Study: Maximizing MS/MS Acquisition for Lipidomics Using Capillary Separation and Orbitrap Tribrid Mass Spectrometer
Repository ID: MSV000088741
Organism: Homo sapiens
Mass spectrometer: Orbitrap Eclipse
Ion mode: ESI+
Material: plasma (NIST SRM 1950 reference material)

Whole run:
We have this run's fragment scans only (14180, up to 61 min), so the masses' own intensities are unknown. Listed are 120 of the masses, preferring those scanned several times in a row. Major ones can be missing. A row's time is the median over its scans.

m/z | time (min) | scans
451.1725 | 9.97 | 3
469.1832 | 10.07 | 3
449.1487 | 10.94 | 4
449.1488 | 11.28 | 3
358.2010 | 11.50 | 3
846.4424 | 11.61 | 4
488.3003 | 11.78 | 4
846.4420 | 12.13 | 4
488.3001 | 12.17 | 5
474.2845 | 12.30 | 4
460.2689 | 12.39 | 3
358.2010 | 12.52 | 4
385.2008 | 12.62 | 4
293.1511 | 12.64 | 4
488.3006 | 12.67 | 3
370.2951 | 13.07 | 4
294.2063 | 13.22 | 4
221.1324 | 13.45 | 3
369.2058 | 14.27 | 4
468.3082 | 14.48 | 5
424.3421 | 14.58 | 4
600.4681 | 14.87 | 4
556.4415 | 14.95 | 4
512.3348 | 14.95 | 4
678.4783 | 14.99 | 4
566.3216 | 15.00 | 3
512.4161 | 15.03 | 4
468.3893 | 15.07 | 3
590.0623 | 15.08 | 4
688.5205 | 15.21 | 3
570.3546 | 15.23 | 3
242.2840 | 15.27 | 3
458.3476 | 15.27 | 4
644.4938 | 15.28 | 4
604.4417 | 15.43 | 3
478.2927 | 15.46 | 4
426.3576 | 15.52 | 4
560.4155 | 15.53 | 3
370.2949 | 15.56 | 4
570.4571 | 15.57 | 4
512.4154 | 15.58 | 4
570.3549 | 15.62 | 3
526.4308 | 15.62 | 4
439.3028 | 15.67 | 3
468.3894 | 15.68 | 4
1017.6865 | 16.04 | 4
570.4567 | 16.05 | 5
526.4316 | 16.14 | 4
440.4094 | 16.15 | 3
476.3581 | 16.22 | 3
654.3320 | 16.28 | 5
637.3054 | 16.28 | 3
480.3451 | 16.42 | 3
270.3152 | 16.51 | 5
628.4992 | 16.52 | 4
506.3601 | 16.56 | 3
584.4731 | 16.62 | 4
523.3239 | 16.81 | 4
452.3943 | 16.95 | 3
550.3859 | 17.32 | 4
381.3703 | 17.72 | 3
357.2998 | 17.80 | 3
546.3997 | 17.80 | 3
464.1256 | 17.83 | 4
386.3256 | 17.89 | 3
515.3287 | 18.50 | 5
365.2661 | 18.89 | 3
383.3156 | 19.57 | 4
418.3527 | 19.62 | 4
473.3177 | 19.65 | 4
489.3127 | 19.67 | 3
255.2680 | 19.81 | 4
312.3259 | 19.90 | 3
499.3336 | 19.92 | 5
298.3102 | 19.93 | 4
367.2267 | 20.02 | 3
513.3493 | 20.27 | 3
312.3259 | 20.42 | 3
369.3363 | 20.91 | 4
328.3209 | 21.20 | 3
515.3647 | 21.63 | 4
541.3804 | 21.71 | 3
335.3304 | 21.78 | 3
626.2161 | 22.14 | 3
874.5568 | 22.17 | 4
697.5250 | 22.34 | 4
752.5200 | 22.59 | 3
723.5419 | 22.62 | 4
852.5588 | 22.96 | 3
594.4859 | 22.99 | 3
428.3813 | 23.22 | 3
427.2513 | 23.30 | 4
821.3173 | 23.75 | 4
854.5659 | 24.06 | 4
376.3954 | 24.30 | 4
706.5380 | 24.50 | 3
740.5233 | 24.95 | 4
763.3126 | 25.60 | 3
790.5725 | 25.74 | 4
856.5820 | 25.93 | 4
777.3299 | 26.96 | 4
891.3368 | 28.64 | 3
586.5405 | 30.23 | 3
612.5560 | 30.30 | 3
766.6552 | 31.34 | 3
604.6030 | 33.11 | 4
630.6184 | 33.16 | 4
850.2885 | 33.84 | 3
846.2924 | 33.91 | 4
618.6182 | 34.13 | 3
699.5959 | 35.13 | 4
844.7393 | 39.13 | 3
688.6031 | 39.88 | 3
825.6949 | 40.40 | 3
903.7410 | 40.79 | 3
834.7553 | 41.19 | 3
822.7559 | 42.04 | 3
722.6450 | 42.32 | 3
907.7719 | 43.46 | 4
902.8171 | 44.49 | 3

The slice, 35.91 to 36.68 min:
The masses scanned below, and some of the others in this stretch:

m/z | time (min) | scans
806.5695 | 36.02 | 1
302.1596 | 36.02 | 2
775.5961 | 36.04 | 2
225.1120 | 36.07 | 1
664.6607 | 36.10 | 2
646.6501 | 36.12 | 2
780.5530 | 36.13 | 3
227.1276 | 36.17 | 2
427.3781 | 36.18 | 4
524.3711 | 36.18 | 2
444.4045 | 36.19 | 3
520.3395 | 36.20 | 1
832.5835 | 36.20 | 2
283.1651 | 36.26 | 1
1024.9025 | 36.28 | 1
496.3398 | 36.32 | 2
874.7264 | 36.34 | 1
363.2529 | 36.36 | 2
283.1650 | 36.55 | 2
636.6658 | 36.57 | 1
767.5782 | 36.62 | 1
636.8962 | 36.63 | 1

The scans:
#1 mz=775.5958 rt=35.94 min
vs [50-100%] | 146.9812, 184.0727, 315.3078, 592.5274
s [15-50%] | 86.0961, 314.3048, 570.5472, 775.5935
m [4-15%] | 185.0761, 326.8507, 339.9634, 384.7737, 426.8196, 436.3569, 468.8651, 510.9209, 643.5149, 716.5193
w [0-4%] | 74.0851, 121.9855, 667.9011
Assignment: Tentative composition C42H84N2O8P+.
Peak formulas, by exact mass: 86.0961 C5H12N+; 184.0727 C5H15NO4P+; 314.3048 C19H40NO2+; 592.5274 C37H70NO4+; 716.5193 C39H75NO8P+ (loss of C3H9N); 775.5935 C42H84N2O8P+ precursor

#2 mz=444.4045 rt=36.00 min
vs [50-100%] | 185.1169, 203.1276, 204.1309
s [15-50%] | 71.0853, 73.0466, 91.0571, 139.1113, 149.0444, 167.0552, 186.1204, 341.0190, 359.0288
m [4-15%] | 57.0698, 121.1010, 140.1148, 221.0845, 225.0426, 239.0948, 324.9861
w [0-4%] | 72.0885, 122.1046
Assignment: Ion C26H54NO4+, likely [M+NH4]+ of C26H50O4; structure open. Some main peaks are unassigned, so the spectrum may be mixed.

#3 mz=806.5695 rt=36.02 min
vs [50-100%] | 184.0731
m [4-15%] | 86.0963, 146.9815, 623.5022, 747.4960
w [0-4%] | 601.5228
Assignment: Tentative composition C44H82NNaO8P+. Likely class: Glycerophospholipids.
Peak formulas, by exact mass: 86.0963 C5H12N+; 146.9815 C2H5NaO4P+; 623.5022 C41H67O4+

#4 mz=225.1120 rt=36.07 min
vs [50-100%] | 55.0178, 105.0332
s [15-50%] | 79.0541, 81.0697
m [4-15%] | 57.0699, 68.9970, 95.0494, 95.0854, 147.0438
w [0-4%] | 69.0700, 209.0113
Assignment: Ion formula C12H17O4+; adduct and structure open.
Peak formulas, by exact mass: 55.0178 C3H3O+; 57.0699 C4H9+; 68.9970 C3HO2+; 79.0541 C6H7+; 81.0697 C6H9+; 95.0494 C6H7O+; 95.0854 C7H11+; 105.0332 C7H5O+; 147.0438 C9H7O2+

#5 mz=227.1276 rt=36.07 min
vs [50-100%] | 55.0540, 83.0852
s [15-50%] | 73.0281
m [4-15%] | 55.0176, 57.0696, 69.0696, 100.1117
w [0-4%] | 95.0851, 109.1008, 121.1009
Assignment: Ion formula C12H19O4+; adduct and structure open.
Peak formulas, by exact mass: 55.0176 C3H3O+; 55.0540 C4H7+; 57.0696 C4H9+; 69.0696 C5H9+; 73.0281 C3H5O2+; 83.0852 C6H11+

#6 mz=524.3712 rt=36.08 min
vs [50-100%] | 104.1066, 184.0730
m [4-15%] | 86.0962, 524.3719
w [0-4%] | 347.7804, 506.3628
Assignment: lysophosphatidylcholine; LPC 18:0; C26H54NO7P; [M+H]+. The spectrum gives chain length, not branching or attachment site.
Peak formulas, by exact mass: 86.0962 C5H12N+; 104.1066 C5H14NO+; 184.0730 C5H15NO4P+; 524.3719 C26H55NO7P+ precursor

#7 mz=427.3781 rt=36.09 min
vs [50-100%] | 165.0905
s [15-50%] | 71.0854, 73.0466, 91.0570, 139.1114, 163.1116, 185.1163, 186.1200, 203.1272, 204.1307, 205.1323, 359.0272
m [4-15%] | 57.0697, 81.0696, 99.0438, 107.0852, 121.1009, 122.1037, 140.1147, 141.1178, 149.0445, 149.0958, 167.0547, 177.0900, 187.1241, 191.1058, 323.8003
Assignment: Ion C26H51O4+, likely [M+H]+ of C26H50O4; structure open. Likely class: Fatty Acyls.
Peak formulas, by exact mass: 57.0697 C4H9+; 71.0854 C5H11+; 81.0696 C6H9+; 99.0438 C5H7O2+; 107.0852 C8H11+; 121.1009 C9H13+; 139.1114 C9H15O+; 149.0958 C10H13O+; 163.1116 C11H15O+; 165.0905 C10H13O2+; 185.1163 C10H17O3+; 203.1272 C10H19O4+
Chance of each structure for C26H50O4 [M+H]+: Dioctyl sebacate, CCCCCCCCOC(=O)CCCCCCCCC(=O)OCCCCCCCC (0.25); bis (2ethylhexyl) sebacate, CCCCC(CC)COC(=O)CCCCCCCCC(=O)OCC(CC)CCCC (0.22); bis(6-methylheptyl) decanedioate, CC(C)CCCCCOC(=O)CCCCCCCCC(=O)OCCCCCC(C)C (0.04); other (0.49)

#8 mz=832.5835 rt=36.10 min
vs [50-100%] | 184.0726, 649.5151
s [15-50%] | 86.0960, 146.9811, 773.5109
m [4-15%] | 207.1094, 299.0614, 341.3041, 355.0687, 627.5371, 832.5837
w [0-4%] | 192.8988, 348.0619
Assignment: Ion formula C46H84NNaO8P+; adduct and structure open. Likely class: Glycerophospholipids.
Peak formulas, by exact mass: 86.0960 C5H12N+; 146.9811 C2H5NaO4P+; 341.3041 C21H41O3+; 832.5837 C46H84NNaO8P+ precursor

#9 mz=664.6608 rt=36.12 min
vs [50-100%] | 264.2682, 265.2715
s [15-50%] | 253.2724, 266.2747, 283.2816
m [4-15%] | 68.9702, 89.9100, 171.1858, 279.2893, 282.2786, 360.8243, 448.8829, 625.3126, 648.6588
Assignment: Level 3: Cer 18:1;O2/25:0 | C43H85NO3 | [M+H]+. Double-bond positions are not determined.
Peak formulas, by exact mass: 264.2682 C18H34N+; 282.2786 C18H36NO+

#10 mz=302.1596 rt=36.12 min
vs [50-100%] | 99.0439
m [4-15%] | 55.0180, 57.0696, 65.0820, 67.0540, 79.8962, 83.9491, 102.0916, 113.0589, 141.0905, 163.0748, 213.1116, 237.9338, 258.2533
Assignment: Ion C14H24NO6+, likely [M+NH4]+ of C14H20O6; structure open.
Peak formulas, by exact mass: 55.0180 C3H3O+; 57.0696 C4H9+; 67.0540 C5H7+; 99.0439 C5H7O2+; 113.0589 C6H9O2+; 141.0905 C8H13O2+; 163.0748 C10H11O2+; 213.1116 C11H17O4+ (loss of C3H7NO2)

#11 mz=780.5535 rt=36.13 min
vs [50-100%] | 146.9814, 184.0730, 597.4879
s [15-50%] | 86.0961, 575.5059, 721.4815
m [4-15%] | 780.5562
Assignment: Ion formula C42H80NNaO8P+; adduct and structure open. Likely class: Glycerophospholipids.
Peak formulas, by exact mass: 86.0961 C5H12N+; 146.9814 C2H5NaO4P+; 575.5059 C40H65NO+•; 597.4879 C39H65O4+; 780.5562 C42H80NNaO8P+ precursor

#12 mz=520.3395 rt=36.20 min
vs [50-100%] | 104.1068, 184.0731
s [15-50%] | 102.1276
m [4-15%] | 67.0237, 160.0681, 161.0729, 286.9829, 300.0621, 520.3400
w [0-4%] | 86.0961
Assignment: [M+H]+ of LPC 18:2, C26H50NO7P (rule-based lipid annotation). The chain is known only by its carbons and double bonds.
Peak formulas, by exact mass: 102.1276 C6H16N+; 104.1068 C5H14NO+; 184.0731 C5H15NO4P+; 520.3400 C26H51NO7P+ precursor

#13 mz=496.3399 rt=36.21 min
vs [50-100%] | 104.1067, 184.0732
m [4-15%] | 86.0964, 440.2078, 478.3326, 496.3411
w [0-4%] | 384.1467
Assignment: Level 3: LPC 16:0 | C24H50NO7P | [M+H]+.
Peak formulas, by exact mass: 86.0964 C5H12N+; 104.1067 C5H14NO+; 184.0732 C5H15NO4P+; 496.3411 C24H51NO7P+ precursor

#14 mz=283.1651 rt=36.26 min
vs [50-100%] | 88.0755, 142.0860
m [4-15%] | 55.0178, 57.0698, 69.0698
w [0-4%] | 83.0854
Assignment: Tentative composition C14H23N2O4+.
Peak formulas, by exact mass: 55.0178 C3H3O+; 57.0698 C4H9+; 69.0698 C5H9+; 88.0755 C4H10NO+; 142.0860 C7H12NO2+

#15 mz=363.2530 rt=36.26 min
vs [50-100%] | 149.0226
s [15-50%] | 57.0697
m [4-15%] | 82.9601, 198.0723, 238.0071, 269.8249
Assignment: Ion C22H35O4+, likely [M+H]+ of C22H34O4; structure open. Likely class: Benzene and substituted derivatives.
Peak formulas, by exact mass: 57.0697 C4H9+; 149.0226 C8H5O3+

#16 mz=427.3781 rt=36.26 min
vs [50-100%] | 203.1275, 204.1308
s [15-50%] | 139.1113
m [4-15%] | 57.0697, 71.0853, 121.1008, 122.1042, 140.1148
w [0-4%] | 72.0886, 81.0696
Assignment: Ion C26H51O4+, likely [M+H]+ of C26H50O4; structure open. Likely class: Fatty Acyls.
Peak formulas, by exact mass: 57.0697 C4H9+; 71.0853 C5H11+; 121.1008 C9H13+; 139.1113 C9H15O+; 203.1275 C10H19O4+

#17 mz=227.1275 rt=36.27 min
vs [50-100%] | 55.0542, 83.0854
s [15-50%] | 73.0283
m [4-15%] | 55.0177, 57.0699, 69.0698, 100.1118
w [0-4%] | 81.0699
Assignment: Ion formula C12H19O4+; adduct and structure open.
Peak formulas, by exact mass: 55.0177 C3H3O+; 55.0542 C4H7+; 57.0699 C4H9+; 69.0698 C5H9+; 73.0283 C3H5O2+; 83.0854 C6H11+

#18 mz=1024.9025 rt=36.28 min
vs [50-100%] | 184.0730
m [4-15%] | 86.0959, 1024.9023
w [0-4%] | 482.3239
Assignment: Tentatively the lipid PC O-54:2 (C62H122NO7P, [M+H]+).
Peak formulas, by exact mass: 86.0959 C5H12N+; 184.0730 C5H15NO4P+; 1024.9023 C62H123NO7P+ precursor

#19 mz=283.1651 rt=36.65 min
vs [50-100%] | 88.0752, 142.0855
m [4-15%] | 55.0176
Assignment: Tentative composition C14H23N2O4+.
Peak formulas, by exact mass: 55.0176 C3H3O+; 88.0752 C4H10NO+; 142.0855 C7H12NO2+

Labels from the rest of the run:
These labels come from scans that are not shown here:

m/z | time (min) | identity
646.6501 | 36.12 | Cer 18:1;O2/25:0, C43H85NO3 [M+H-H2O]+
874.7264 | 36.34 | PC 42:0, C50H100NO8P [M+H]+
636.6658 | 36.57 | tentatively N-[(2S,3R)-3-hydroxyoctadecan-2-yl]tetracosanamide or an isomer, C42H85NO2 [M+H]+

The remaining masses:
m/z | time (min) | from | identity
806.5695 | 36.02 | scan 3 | tentatively C44H82NNaO8P+
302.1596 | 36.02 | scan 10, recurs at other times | probably C14H20O6 [M+NH4]+ (perhaps background, or a peak's tail)
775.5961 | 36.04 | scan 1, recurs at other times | tentatively C42H84N2O8P+ (perhaps background, or a peak's tail)
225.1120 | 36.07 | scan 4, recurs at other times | C12H17O4+ (perhaps background, or a peak's tail)
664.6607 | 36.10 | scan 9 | Cer 18:1;O2/25:0, C43H85NO3 [M+H]+
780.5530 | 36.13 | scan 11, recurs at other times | C42H80NNaO8P+ (perhaps background, or a peak's tail)
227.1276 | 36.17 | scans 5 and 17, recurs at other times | C12H19O4+ (perhaps background, or a peak's tail)
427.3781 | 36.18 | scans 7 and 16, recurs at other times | probably C26H50O4 [M+H]+ (perhaps background, or a peak's tail)
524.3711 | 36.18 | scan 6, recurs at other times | LPC 18:0, C26H54NO7P [M+H]+ (perhaps background, or a peak's tail)
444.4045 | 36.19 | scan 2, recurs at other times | probably C26H50O4 [M+NH4]+ (the spectrum may be mixed) (perhaps background, or a peak's tail)
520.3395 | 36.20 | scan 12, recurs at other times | LPC 18:2, C26H50NO7P [M+H]+ (perhaps background, or a peak's tail)
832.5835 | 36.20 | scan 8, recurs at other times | C46H84NNaO8P+ (perhaps background, or a peak's tail)
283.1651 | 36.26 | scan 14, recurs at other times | tentatively C14H23N2O4+ (perhaps background, or a peak's tail)
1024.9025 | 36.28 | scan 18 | tentatively PC O-54:2, C62H122NO7P [M+H]+
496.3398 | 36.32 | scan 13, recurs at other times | LPC 16:0, C24H50NO7P [M+H]+ (perhaps background, or a peak's tail)
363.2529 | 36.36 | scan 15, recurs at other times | probably C22H34O4 [M+H]+ (perhaps background, or a peak's tail)
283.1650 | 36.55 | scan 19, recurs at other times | tentatively C14H23N2O4+ (perhaps background, or a peak's tail)
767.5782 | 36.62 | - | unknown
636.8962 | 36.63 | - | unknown